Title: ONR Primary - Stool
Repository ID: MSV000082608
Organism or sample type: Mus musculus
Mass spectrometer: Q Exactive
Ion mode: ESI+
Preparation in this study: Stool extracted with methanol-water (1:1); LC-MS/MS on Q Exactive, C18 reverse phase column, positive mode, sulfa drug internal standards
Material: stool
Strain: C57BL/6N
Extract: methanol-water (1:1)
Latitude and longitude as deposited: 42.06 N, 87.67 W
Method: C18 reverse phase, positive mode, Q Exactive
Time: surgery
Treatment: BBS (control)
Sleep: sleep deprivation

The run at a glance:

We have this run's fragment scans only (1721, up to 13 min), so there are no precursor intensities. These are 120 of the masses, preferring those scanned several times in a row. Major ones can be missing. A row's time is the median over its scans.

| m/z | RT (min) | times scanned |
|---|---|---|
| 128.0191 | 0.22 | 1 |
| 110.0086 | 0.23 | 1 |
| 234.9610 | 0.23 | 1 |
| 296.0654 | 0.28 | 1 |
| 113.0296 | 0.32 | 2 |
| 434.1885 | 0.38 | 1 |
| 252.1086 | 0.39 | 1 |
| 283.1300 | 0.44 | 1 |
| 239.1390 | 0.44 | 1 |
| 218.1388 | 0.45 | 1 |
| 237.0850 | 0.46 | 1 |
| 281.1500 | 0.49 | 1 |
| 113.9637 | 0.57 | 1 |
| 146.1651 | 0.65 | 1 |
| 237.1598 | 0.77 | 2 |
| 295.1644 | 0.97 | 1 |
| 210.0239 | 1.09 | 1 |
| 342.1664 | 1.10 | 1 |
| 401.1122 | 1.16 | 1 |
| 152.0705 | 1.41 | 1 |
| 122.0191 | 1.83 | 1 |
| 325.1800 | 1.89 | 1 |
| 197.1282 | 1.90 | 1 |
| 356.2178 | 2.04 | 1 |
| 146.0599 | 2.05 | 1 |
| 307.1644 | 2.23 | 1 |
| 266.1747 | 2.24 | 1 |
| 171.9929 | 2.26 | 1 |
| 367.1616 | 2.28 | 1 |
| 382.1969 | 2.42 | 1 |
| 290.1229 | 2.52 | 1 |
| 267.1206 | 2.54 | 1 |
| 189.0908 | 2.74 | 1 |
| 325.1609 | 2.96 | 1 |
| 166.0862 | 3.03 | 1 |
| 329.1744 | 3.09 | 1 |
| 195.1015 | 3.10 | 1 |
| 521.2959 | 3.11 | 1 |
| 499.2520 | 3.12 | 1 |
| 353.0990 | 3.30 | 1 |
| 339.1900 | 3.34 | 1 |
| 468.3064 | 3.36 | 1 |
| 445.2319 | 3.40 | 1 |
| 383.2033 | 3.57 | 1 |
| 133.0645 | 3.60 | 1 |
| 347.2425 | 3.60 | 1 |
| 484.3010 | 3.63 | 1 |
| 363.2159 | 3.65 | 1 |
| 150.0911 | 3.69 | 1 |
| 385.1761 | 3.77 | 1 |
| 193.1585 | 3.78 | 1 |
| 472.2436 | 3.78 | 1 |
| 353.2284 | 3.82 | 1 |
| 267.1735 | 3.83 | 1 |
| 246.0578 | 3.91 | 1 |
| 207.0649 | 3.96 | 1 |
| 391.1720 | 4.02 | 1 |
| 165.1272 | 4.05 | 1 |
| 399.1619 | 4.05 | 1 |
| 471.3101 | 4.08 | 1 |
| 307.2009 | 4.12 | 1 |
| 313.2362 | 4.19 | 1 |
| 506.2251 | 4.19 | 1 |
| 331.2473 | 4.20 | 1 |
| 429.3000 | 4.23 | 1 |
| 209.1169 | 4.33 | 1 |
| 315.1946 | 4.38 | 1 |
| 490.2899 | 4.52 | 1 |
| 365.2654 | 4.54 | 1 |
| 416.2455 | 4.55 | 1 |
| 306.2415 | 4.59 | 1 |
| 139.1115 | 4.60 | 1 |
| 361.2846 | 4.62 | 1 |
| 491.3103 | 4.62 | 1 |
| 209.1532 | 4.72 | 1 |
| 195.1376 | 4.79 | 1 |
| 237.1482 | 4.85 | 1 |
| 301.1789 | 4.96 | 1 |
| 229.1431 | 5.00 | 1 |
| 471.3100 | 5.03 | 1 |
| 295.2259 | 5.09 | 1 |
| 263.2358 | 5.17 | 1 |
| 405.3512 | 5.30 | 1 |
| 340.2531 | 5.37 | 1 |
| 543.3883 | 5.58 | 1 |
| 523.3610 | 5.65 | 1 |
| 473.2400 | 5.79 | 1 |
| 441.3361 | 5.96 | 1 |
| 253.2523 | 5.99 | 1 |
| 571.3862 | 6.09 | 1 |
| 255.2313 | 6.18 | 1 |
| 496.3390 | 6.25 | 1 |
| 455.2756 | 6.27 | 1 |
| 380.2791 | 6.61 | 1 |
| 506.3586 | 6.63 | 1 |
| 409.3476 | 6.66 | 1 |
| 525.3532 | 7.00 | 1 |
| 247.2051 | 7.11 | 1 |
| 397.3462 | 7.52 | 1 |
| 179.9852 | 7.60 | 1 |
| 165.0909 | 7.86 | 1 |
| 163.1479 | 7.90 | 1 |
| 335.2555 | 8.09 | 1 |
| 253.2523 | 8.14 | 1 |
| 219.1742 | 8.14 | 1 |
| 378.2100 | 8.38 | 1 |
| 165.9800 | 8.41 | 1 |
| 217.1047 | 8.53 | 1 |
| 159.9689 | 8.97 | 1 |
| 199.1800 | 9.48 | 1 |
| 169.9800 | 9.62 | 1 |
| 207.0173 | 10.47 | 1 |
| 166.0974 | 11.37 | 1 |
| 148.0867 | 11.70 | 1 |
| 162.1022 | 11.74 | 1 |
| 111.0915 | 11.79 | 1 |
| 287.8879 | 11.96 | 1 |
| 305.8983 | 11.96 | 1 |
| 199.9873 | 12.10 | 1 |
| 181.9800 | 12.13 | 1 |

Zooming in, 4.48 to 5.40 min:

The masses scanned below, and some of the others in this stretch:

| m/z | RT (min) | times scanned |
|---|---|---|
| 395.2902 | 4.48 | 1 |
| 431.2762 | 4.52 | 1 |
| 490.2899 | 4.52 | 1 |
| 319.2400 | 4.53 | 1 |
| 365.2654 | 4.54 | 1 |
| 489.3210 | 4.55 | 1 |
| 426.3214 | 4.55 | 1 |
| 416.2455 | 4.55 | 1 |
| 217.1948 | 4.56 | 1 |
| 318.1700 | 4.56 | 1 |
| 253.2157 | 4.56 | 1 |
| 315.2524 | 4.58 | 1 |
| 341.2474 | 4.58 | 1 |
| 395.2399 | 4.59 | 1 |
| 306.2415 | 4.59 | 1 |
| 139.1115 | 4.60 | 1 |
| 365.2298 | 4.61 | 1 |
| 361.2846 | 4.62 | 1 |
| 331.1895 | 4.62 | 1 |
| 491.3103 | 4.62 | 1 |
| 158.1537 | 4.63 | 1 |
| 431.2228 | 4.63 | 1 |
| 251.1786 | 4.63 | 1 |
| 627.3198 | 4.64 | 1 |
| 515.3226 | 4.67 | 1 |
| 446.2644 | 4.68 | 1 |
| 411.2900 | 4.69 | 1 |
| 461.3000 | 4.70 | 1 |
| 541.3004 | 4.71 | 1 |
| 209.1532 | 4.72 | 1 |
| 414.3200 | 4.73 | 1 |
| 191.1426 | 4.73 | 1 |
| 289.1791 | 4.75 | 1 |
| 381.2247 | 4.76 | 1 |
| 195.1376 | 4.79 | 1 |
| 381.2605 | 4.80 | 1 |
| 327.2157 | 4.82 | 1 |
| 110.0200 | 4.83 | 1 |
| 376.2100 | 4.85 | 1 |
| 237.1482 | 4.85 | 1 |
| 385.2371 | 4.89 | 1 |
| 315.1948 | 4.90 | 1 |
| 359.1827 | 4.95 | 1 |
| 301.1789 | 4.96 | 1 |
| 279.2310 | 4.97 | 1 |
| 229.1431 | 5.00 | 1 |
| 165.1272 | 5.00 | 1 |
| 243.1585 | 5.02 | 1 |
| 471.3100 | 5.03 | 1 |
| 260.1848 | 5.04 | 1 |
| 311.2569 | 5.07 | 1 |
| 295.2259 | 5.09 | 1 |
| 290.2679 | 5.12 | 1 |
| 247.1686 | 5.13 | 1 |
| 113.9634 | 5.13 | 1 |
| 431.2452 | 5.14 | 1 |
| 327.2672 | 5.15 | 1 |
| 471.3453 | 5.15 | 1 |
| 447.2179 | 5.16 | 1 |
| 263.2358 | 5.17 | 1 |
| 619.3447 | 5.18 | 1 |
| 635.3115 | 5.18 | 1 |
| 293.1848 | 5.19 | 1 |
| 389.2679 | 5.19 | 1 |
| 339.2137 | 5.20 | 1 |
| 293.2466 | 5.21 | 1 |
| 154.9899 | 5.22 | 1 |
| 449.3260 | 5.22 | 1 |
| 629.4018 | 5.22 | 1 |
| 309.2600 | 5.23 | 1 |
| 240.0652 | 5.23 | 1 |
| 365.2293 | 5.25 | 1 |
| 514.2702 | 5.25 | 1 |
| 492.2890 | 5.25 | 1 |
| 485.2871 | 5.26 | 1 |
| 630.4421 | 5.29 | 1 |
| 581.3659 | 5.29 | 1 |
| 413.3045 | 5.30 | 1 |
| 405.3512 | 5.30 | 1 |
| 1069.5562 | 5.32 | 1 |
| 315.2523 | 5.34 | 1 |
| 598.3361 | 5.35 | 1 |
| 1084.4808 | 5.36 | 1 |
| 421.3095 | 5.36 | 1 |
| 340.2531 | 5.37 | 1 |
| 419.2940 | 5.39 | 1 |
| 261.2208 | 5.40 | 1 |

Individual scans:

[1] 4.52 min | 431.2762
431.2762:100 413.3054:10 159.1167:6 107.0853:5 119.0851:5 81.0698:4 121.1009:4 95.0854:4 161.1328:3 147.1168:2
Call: Ion C24H40NaO5+, likely [M+Na]+ of C24H40O5; structure open. Class: Steroids and steroid derivatives.
Chance of each structure for C24H40O5 [M+Na]+: 0.22 cholic acid, CC(CCC(=O)O)C1CCC2C3C(O)CC4CC(O)CCC4(C)C3CC(O)C12C | 0.05 CC(C(=O)OCCO)C1CCC2C3C(O)CC4CC(O)CCC4(C)C3CCC12C | 0.04 3alpha,11beta,12beta-Trihydroxy-5beta-cholan-24-oic Acid, CC(CCC(=O)O)C1CCC2C3CCC4CC(O)CCC4(C)C3C(O)C(O)C12C | 0.04 6a,12a-Dihydroxylithocholic acid, CC(CCC(=O)O)C1CCC2C3CC(O)C4CC(O)CCC4(C)C3CC(O)C12C | 0.03 1,3,12-Trihydroxycholan-24-oic acid, CC(CCC(=O)O)C1CCC2C3CCC4CC(O)CC(O)C4(C)C3CC(O)C12C | 0.62 none of these
Annotated peaks: 431.2762 = C24H40NaO5+ (precursor) | 161.1328 = C12H17+ | 159.1167 = C12H15+ | 147.1168 = C11H15+ | 121.1009 = C9H13+ | 119.0851 = C9H11+ | 107.0853 = C8H11+ | 95.0854 = C7H11+ | 81.0698 = C6H9+

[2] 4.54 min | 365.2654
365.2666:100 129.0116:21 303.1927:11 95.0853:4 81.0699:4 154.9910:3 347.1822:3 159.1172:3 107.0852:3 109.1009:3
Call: Small ions: 159.1172 C12H15+, 109.1009 C8H13+, 107.0852 C8H11+, 95.0853 C7H11+, 81.0699 C6H9+.

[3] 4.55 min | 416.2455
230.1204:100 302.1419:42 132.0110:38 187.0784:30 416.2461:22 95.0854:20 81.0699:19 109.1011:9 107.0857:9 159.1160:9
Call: Tentative composition C21H38NO5S+. A better scan would help confirm this.
Annotated peaks: 416.2461 = C21H38NO5S+ (precursor) | 302.1419 = C14H24NO4S+ | 230.1204 = C11H20NO2S+ | 187.0784 = C9H15O2S+ | 159.1160 = C12H15+ | 132.0110 = C4H6NO2S+ | 109.1011 = C8H13+ | 107.0857 = C8H11+ | 95.0854 = C7H11+ | 81.0699 = C6H9+

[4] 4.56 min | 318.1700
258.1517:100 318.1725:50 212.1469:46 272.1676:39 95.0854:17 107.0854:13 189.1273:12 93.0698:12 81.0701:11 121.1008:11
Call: Tentative composition C15H28NO4S+.
Annotated peaks: 318.1725 = C15H28NO4S+ (precursor) | 272.1676 = C14H26NO2S+ (loss of CH2O2) | 258.1517 = C13H24NO2S+ (loss of C2H4O2) | 212.1469 = C12H22NS+ | 189.1273 = C13H17O+ | 121.1008 = C9H13+ | 107.0854 = C8H11+ | 95.0854 = C7H11+ | 93.0698 = C7H9+ | 81.0701 = C6H9+

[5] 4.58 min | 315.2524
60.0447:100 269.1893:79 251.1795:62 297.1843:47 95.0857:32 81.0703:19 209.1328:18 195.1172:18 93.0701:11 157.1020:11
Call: Tentative composition C18H35O4+. This ion alone may not settle the call. Some main peaks are unassigned, so the spectrum may be mixed.

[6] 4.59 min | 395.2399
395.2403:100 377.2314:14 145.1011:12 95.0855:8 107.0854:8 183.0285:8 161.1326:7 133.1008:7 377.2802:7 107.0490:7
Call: Ion C20H36NaO6+, likely [M+Na]+ of C20H36O6; structure open. A better scan would help confirm this.
Annotated peaks: 395.2403 = C20H36NaO6+ (precursor) | 161.1326 = C12H17+ | 145.1011 = C11H13+ | 133.1008 = C10H13+ | 107.0854 = C8H11+ | 107.0490 = C7H7O+ | 95.0855 = C7H11+

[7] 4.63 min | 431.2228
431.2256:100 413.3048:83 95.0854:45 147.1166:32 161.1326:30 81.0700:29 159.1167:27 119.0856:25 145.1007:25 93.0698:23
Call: Small ions: 161.1326 C12H17+, 159.1167 C12H15+, 147.1166 C11H15+, 145.1007 C11H13+, 119.0856 C9H11+, 95.0854 C7H11+, 93.0698 C7H9+, 81.0700 C6H9+.

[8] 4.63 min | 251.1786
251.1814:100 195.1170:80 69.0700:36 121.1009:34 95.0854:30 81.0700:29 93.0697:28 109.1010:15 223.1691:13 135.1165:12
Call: Mass differences fit C4H8 to 195.1170. Ranked ion formulas (unconfirmed): C19H23+, score 0.77. Under C19H23+: fragments: 195.1170 C15H15+, 135.1165 C10H15+, 121.1009 C9H13+, 109.1010 C8H13+, 95.0854 C7H11+, 93.0697 C7H9+, 81.0700 C6H9+, 69.0700 C5H9+.

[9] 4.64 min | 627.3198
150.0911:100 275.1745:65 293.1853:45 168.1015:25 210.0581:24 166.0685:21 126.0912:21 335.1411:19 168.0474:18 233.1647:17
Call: Tentative composition C33H47N4O6S+.
Annotated peaks: 293.1853 = C16H25N2O3+ | 275.1745 = C16H23N2O2+ | 233.1647 = C14H21N2O+ | 210.0581 = C10H12NO2S+ | 168.1015 = C9H14NO2+ | 168.0474 = C8H10NOS+ | 166.0685 = C9H12NS+ | 150.0911 = C9H12NO+ | 126.0912 = C7H12NO+

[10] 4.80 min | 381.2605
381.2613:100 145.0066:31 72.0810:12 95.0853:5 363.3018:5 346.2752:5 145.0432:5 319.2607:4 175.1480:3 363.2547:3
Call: Small ions: 95.0853 C7H11+, 72.0810 C4H10N+.

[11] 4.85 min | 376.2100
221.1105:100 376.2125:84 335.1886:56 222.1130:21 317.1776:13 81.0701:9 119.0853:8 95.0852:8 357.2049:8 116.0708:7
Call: Small ions: 119.0853 C9H11+, 116.0708 C5H10NO2+, 95.0852 C7H11+, 81.0701 C6H9+.

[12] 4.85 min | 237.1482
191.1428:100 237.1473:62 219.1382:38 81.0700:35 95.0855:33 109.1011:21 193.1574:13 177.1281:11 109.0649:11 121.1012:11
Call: Ion formula C14H21O3+; adduct and structure open. A better scan would help confirm this.
Annotated peaks: 237.1473 = C14H21O3+ (precursor) | 219.1382 = C14H19O2+ (loss of H2O) | 191.1428 = C13H19O+ (loss of CH2O2) | 177.1281 = C12H17O+ (loss of C2H4O2) | 121.1012 = C9H13+ | 109.1011 = C8H13+ | 109.0649 = C7H9O+ | 95.0855 = C7H11+ | 81.0700 = C6H9+

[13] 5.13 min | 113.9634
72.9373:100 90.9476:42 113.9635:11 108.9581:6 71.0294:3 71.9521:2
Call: Probably not a sample metabolite as such: iron adduct ion, FeC2H4NO+.

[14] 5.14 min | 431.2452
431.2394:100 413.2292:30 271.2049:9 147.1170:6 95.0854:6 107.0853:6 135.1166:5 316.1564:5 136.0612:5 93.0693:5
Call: Small ions: 147.1170 C11H15+, 135.1166 C10H15+, 107.0853 C8H11+, 95.0854 C7H11+, 93.0693 C7H9+.

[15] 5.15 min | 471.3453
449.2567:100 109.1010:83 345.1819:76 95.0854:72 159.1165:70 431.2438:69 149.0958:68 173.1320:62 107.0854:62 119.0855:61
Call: Ion C30H47O4+, likely [M+H]+ of C30H46O4; structure open.
Chance of each structure for C30H46O4 [M+H]+: 0.15 enoxolone, CC1(C(=O)O)CCC2(C)CCC3(C)C(=CC(=O)C4C5(C)CCC(O)C(C)(C)C5CCC43C)C2C1 | 0.04 CC1(C)CCC2(C(=O)O)CCC3(CO)C(=CCC4C5(C)CCC(=O)C(C)(C)C5CCC43C)C2C1 | 0.04 Lippiolidolic acid, C=C(C)C1OC(=O)CC2(C)CCC3(C)C(CCC4C(C)(CCC(=O)O)C(C(=C)C)CCC43C)C12 | 0.77 none of these
Annotated peaks: 173.1320 = C13H17+ | 159.1165 = C12H15+ | 149.0958 = C10H13O+ | 119.0855 = C9H11+ | 109.1010 = C8H13+ | 107.0854 = C8H11+ | 95.0854 = C7H11+

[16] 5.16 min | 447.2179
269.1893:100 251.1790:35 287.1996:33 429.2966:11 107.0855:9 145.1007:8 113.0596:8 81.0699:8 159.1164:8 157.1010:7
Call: Small ions: 159.1164 C12H15+, 157.1010 C12H13+, 145.1007 C11H13+, 113.0596 C6H9O2+, 107.0855 C8H11+, 81.0699 C6H9+. Ranked ion formulas (unconfirmed): C25H35O5S+, score 0.45.

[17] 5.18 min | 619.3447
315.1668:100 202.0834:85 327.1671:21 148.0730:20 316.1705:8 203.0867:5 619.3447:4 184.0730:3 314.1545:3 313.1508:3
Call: [M+Na]+ of C33H48N4O6, probably Stercobilinogen, CCC1C(=O)NC(Cc2[nH]c(Cc3[nH]c(CC4NC(=O)C(C)C4CC)c(C)c3CCC(=O)O)c(CCC(=O)O)c2C)C1C.
Chance of each structure for C33H48N4O6 [M+Na]+: 0.77 Stercobilinogen, CCC1C(=O)NC(Cc2[nH]c(Cc3[nH]c(CC4NC(=O)C(C)C4CC)c(C)c3CCC(=O)O)c(CCC(=O)O)c2C)C1C | 0.23 none of these
Annotated peaks: 619.3447 = C33H48N4NaO6+ (precursor) | 202.0834 = C10H13NNaO2+ | 148.0730 = C7H11NNaO+

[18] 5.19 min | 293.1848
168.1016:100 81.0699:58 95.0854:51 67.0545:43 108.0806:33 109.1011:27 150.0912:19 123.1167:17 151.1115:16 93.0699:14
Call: Ranked ion formulas (unconfirmed): C16H25N2O3+, score 0.52. The first would be C16H24N2O3 as [M+H]+. Under C16H25N2O3+: assigned ions: 168.1016 C9H14NO2+, 151.1115 C10H15O+, 150.0912 C9H12NO+, 123.1167 C9H15+, 109.1011 C8H13+, 108.0806 C7H10N+, 95.0854 C7H11+, 93.0699 C7H9+, 81.0699 C6H9+, 67.0545 C5H7+.

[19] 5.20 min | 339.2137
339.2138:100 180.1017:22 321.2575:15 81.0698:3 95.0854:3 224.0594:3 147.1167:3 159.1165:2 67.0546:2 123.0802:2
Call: Small ions: 159.1165 C12H15+, 147.1167 C11H15+, 123.0802 C8H11O+, 95.0854 C7H11+, 81.0698 C6H9+, 67.0546 C5H7+.

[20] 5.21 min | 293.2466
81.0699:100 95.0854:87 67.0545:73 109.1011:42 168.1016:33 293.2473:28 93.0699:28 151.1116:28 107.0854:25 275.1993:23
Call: Tentatively the lipid FA 18:3 methyl ester (C19H32O2, [M+H]+).
Annotated peaks: 293.2473 = C19H33O2+ (precursor) | 151.1116 = C10H15O+ | 109.1011 = C8H13+ | 107.0854 = C8H11+ | 95.0854 = C7H11+ | 93.0699 = C7H9+ | 81.0699 = C6H9+ | 67.0545 = C5H7+

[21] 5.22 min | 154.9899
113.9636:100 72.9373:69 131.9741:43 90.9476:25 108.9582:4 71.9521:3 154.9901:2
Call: Reads as inorganic or metal-containing ion.

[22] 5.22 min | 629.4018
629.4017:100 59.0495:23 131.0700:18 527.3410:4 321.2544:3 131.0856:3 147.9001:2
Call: Small ions: 131.0856 C10H11+, 131.0700 C6H11O3+, 59.0495 C3H7O+. Ranked ion formulas (unconfirmed): C30H62O11P+, score 0.48.

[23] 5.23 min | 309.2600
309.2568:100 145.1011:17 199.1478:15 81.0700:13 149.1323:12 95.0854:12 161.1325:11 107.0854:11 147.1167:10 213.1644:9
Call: Tentative composition C23H33+.
Annotated peaks: 309.2568 = C23H33+ (precursor) | 213.1644 = C16H21+ (loss of C7H12) | 199.1478 = C15H19+ | 161.1325 = C12H17+ | 149.1323 = C11H17+ | 147.1167 = C11H15+ | 145.1011 = C11H13+ | 107.0854 = C8H11+ | 95.0854 = C7H11+ | 81.0700 = C6H9+

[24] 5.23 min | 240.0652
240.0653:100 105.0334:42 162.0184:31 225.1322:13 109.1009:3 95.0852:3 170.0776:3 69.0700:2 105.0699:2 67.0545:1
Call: Ion C14H10NO3+, likely [M+H]+ of C14H9NO3; structure open.
Chance of each structure for C14H9NO3 [M+H]+: 0.15 6-Benzoyl-2(3H)-benzoxazolone, O=C(c1ccccc1)c1ccc2nc(O)oc2c1 | 0.85 none of these
Annotated peaks: 240.0653 = C14H10NO3+ (precursor) | 105.0334 = C7H5O+

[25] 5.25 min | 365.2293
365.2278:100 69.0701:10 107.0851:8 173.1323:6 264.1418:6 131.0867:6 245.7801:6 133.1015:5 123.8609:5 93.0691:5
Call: Tentative composition C19H34NaO5+. This ion alone may not settle the call.
Annotated peaks: 365.2278 = C19H34NaO5+ (precursor) | 173.1323 = C13H17+ | 133.1015 = C10H13+ | 107.0851 = C8H11+ | 93.0691 = C7H9+ | 69.0701 = C5H9+

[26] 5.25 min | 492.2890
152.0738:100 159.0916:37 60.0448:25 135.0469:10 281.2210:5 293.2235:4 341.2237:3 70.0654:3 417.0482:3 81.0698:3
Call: Tentative composition C26H42N3O4S+.
Chance of each structure for C26H41N3O4S [M+H]+: 0.17 CCCCCCCCCC(=O)NC(Cc1c[nH]c2ccccc12)C(=O)NC(CO)CCS(C)=O (in silico) | 0.83 none of these
Annotated peaks: 281.2210 = C16H29N2O2+ | 159.0916 = C10H11N2+ | 152.0738 = C5H14NO2S+ | 135.0469 = C5H11O2S+ | 60.0448 = C2H6NO+

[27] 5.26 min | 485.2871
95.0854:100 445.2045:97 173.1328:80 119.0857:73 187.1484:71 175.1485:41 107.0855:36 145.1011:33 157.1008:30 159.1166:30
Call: Tentative composition C29H41O6+. A better scan would help confirm this.
Annotated peaks: 187.1484 = C14H19+ | 175.1485 = C13H19+ | 173.1328 = C13H17+ | 159.1166 = C12H15+ | 157.1008 = C12H13+ | 145.1011 = C11H13+ | 119.0857 = C9H11+ | 107.0855 = C8H11+ | 95.0854 = C7H11+

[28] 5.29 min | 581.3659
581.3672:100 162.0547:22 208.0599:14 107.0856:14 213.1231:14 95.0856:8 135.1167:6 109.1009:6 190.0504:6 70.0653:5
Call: Small ions: 135.1167 C10H15+, 109.1009 C8H13+, 107.0856 C8H11+, 95.0856 C7H11+, 70.0653 C4H8N+. Possible markers: 70.0653 (proline immonium).

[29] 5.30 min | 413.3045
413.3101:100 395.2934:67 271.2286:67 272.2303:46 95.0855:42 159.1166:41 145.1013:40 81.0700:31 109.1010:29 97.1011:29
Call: Mass differences fit H2O to 395.2934. Small ions: 159.1166 C12H15+, 145.1013 C11H13+, 109.1010 C8H13+, 97.1011 C7H13+, 95.0855 C7H11+, 81.0700 C6H9+.

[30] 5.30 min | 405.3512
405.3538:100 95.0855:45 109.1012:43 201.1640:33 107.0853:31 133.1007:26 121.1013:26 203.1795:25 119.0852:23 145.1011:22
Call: Possibly a dimer of the ion at 203.1795. Ranked ion formulas (unconfirmed): C30H45+, score 0.88. Under C30H45+: peaks explained: 203.1795 C15H23+, 201.1640 C15H21+, 145.1011 C11H13+, 133.1007 C10H13+, 121.1013 C9H13+, 119.0852 C9H11+, 109.1012 C8H13+, 107.0853 C8H11+, 95.0855 C7H11+.

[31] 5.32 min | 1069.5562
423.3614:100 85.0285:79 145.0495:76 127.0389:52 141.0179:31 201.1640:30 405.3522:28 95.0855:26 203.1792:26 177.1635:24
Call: Likely Soyasaponin bg, CC1=C(O)C(=O)CC(OC2CC(C)(C)CC3C4=CCC5C6(C)CCC(OC7OC(C(=O)O)C(O)C(O)C7OC7OC(CO)C(O)C(O)C7OC7OC(C)C(O)C(O)C7O)C(C)(CO)C6CCC5(C)C4(C)CCC23C)O1 or a close isomer (C54H84O21, [M+H]+).
Chance of each structure: 0.21 Soyasaponin bg, CC1=C(O)C(=O)CC(OC2CC(C)(C)CC3C4=CCC5C6(C)CCC(OC7OC(C(=O)O)C(O)C(O)C7OC7OC(CO)C(O)C(O)C7OC7OC(C)C(O)C(O)C7O)C(C)(CO)C6CCC5(C)C4(C)CCC23C)O1 as [M+H]+ | 0.03 Primulic acid, CC1OC(OC2C(OC3CCC4(C)C(CCC5(C)C4CC=C4C6CC(C)(C)CCC6(CO)C(O)CC45C)C3(C)C)OC(C(=O)O)C(OC3OC(COC4OC(CO)C(O)C(O)C4O)C(O)C(O)C3O)C2O)C(O)C(O)C1O as [M+H-2H2O]+ | 0.76 none of these
Annotated peaks: 423.3614 = C30H47O+ | 405.3522 = C30H45+ | 203.1792 = C15H23+ | 201.1640 = C15H21+ | 177.1635 = C13H21+ | 145.0495 = C6H9O4+ | 141.0179 = C6H5O4+ | 127.0389 = C6H7O3+ | 95.0855 = C7H11+ | 85.0285 = C4H5O2+

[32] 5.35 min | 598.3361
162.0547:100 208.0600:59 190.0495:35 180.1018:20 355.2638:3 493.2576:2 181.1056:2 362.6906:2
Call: Ranked ion formulas (unconfirmed): C34H48NO8+, score 0.82. Under C34H48NO8+: assigned ions: 208.0600 C10H10NO4+, 190.0495 C10H8NO3+, 180.1018 C10H14NO2+, 162.0547 C9H8NO2+.

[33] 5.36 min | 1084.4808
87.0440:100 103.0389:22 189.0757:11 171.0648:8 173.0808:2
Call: Small ions: 103.0389 C4H7O3+, 87.0440 C4H7O2+.

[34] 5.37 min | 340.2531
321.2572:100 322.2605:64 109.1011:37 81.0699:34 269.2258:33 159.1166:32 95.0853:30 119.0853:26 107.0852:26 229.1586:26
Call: Small ions: 119.0853 C9H11+, 109.1011 C8H13+, 107.0852 C8H11+, 95.0853 C7H11+, 81.0699 C6H9+.

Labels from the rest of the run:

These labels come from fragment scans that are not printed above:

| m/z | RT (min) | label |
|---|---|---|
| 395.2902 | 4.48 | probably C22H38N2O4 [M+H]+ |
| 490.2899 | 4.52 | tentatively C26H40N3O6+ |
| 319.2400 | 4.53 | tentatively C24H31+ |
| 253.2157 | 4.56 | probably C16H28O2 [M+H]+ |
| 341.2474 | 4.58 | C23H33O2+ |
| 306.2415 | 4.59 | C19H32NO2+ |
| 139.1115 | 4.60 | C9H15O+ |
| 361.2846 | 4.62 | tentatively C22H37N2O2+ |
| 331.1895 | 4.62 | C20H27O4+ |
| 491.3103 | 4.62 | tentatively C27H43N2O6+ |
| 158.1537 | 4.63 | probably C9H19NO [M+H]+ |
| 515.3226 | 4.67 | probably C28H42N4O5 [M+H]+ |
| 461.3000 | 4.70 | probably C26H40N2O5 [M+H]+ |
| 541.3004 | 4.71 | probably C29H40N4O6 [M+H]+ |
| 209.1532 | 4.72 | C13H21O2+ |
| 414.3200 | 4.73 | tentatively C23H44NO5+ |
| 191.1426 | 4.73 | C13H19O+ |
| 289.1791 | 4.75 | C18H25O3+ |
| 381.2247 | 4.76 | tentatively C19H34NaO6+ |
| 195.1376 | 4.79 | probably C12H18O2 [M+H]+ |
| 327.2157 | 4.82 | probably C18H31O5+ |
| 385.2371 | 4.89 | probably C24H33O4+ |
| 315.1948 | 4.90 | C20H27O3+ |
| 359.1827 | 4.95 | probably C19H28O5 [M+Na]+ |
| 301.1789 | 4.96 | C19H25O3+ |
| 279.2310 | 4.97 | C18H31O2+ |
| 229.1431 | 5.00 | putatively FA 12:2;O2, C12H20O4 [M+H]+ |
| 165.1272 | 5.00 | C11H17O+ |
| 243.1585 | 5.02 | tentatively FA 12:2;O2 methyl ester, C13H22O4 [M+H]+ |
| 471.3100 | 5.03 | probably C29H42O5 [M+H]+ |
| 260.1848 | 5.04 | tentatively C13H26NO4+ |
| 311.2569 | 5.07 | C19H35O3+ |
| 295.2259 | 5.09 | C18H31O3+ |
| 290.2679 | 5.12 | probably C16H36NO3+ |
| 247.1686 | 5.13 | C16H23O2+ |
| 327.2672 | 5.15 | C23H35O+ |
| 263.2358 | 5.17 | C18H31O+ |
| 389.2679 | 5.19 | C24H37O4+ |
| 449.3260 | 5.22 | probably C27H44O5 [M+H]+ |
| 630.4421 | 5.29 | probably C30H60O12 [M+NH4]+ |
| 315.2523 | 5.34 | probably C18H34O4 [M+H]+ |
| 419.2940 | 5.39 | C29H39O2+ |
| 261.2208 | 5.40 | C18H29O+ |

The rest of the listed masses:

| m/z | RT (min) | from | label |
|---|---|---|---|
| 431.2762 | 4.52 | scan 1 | probably C24H40O5 [M+Na]+ |
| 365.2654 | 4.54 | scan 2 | unlabelled |
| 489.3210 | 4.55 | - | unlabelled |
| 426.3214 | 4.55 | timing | probably [M+NH4]+ of the molecule that gives 431.2762 (C24H40O5) |
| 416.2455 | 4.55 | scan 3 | tentatively C21H38NO5S+ |
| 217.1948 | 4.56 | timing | probably [M+H-2H2O]+ of the molecule that gives 253.2157 (C16H28O2) |
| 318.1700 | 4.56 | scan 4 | tentatively C15H28NO4S+ |
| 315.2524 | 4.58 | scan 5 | tentatively C18H35O4+ (the spectrum may be mixed) |
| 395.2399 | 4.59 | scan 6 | probably C20H36O6 [M+Na]+ |
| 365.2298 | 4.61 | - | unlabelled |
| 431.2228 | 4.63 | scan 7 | unlabelled |
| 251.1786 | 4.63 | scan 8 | unlabelled |
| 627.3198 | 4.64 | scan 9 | tentatively C33H47N4O6S+ |
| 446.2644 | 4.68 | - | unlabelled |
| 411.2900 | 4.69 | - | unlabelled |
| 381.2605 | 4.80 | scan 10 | unlabelled |
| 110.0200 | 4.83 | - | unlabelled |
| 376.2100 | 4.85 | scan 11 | unlabelled |
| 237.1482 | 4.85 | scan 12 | probably C14H21O3+ |
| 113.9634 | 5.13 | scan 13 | probably an iron adduct ion |
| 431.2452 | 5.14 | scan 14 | unlabelled |
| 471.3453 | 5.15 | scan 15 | probably C30H46O4 [M+H]+ |
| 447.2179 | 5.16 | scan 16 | unlabelled |
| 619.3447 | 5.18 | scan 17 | likely Stercobilinogen, C33H48N4O6 [M+Na]+ |
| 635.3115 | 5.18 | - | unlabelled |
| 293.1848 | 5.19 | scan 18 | unlabelled |
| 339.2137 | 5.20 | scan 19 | unlabelled |
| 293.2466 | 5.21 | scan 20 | tentatively FA 18:3 methyl ester, C19H32O2 [M+H]+ |
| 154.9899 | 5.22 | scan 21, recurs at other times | probably an inorganic or metal-containing ion (perhaps background, or a peak's tail) |
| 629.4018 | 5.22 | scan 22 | unlabelled |
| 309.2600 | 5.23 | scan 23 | tentatively C23H33+ |
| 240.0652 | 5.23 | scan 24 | probably C14H9NO3 [M+H]+ |
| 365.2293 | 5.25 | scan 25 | tentatively C19H34NaO5+ |
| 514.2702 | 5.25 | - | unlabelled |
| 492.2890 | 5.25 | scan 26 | tentatively C26H42N3O4S+ |
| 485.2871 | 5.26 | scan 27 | tentatively C29H41O6+ |
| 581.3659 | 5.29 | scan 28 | unlabelled |
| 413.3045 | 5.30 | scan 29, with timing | probably [M+H-2H2O]+ of the molecule that gives 449.3260 (C27H44O5) |
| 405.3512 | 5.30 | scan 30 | unlabelled |
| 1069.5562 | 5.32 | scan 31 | likely Soyasaponin bg or an isomer, C54H84O21 [M+H]+ |
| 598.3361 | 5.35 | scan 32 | unlabelled |
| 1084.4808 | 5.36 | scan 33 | unlabelled |
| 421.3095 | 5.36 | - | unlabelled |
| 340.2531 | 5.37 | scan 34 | unlabelled |

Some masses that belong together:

- At 4.52 min, 2 masses probably come from one molecule, C24H40O5: 431.2762 [M+Na]+ and 426.3214 [M+NH4]+.
- At 4.56 min, 2 masses probably come from one molecule, C16H28O2: 253.2157 [M+H]+ and 217.1948 [M+H-2H2O]+.
- At 5.22 min, 2 masses probably come from one molecule, C27H44O5: 449.3260 [M+H]+ and 413.3045 [M+H-2H2O]+.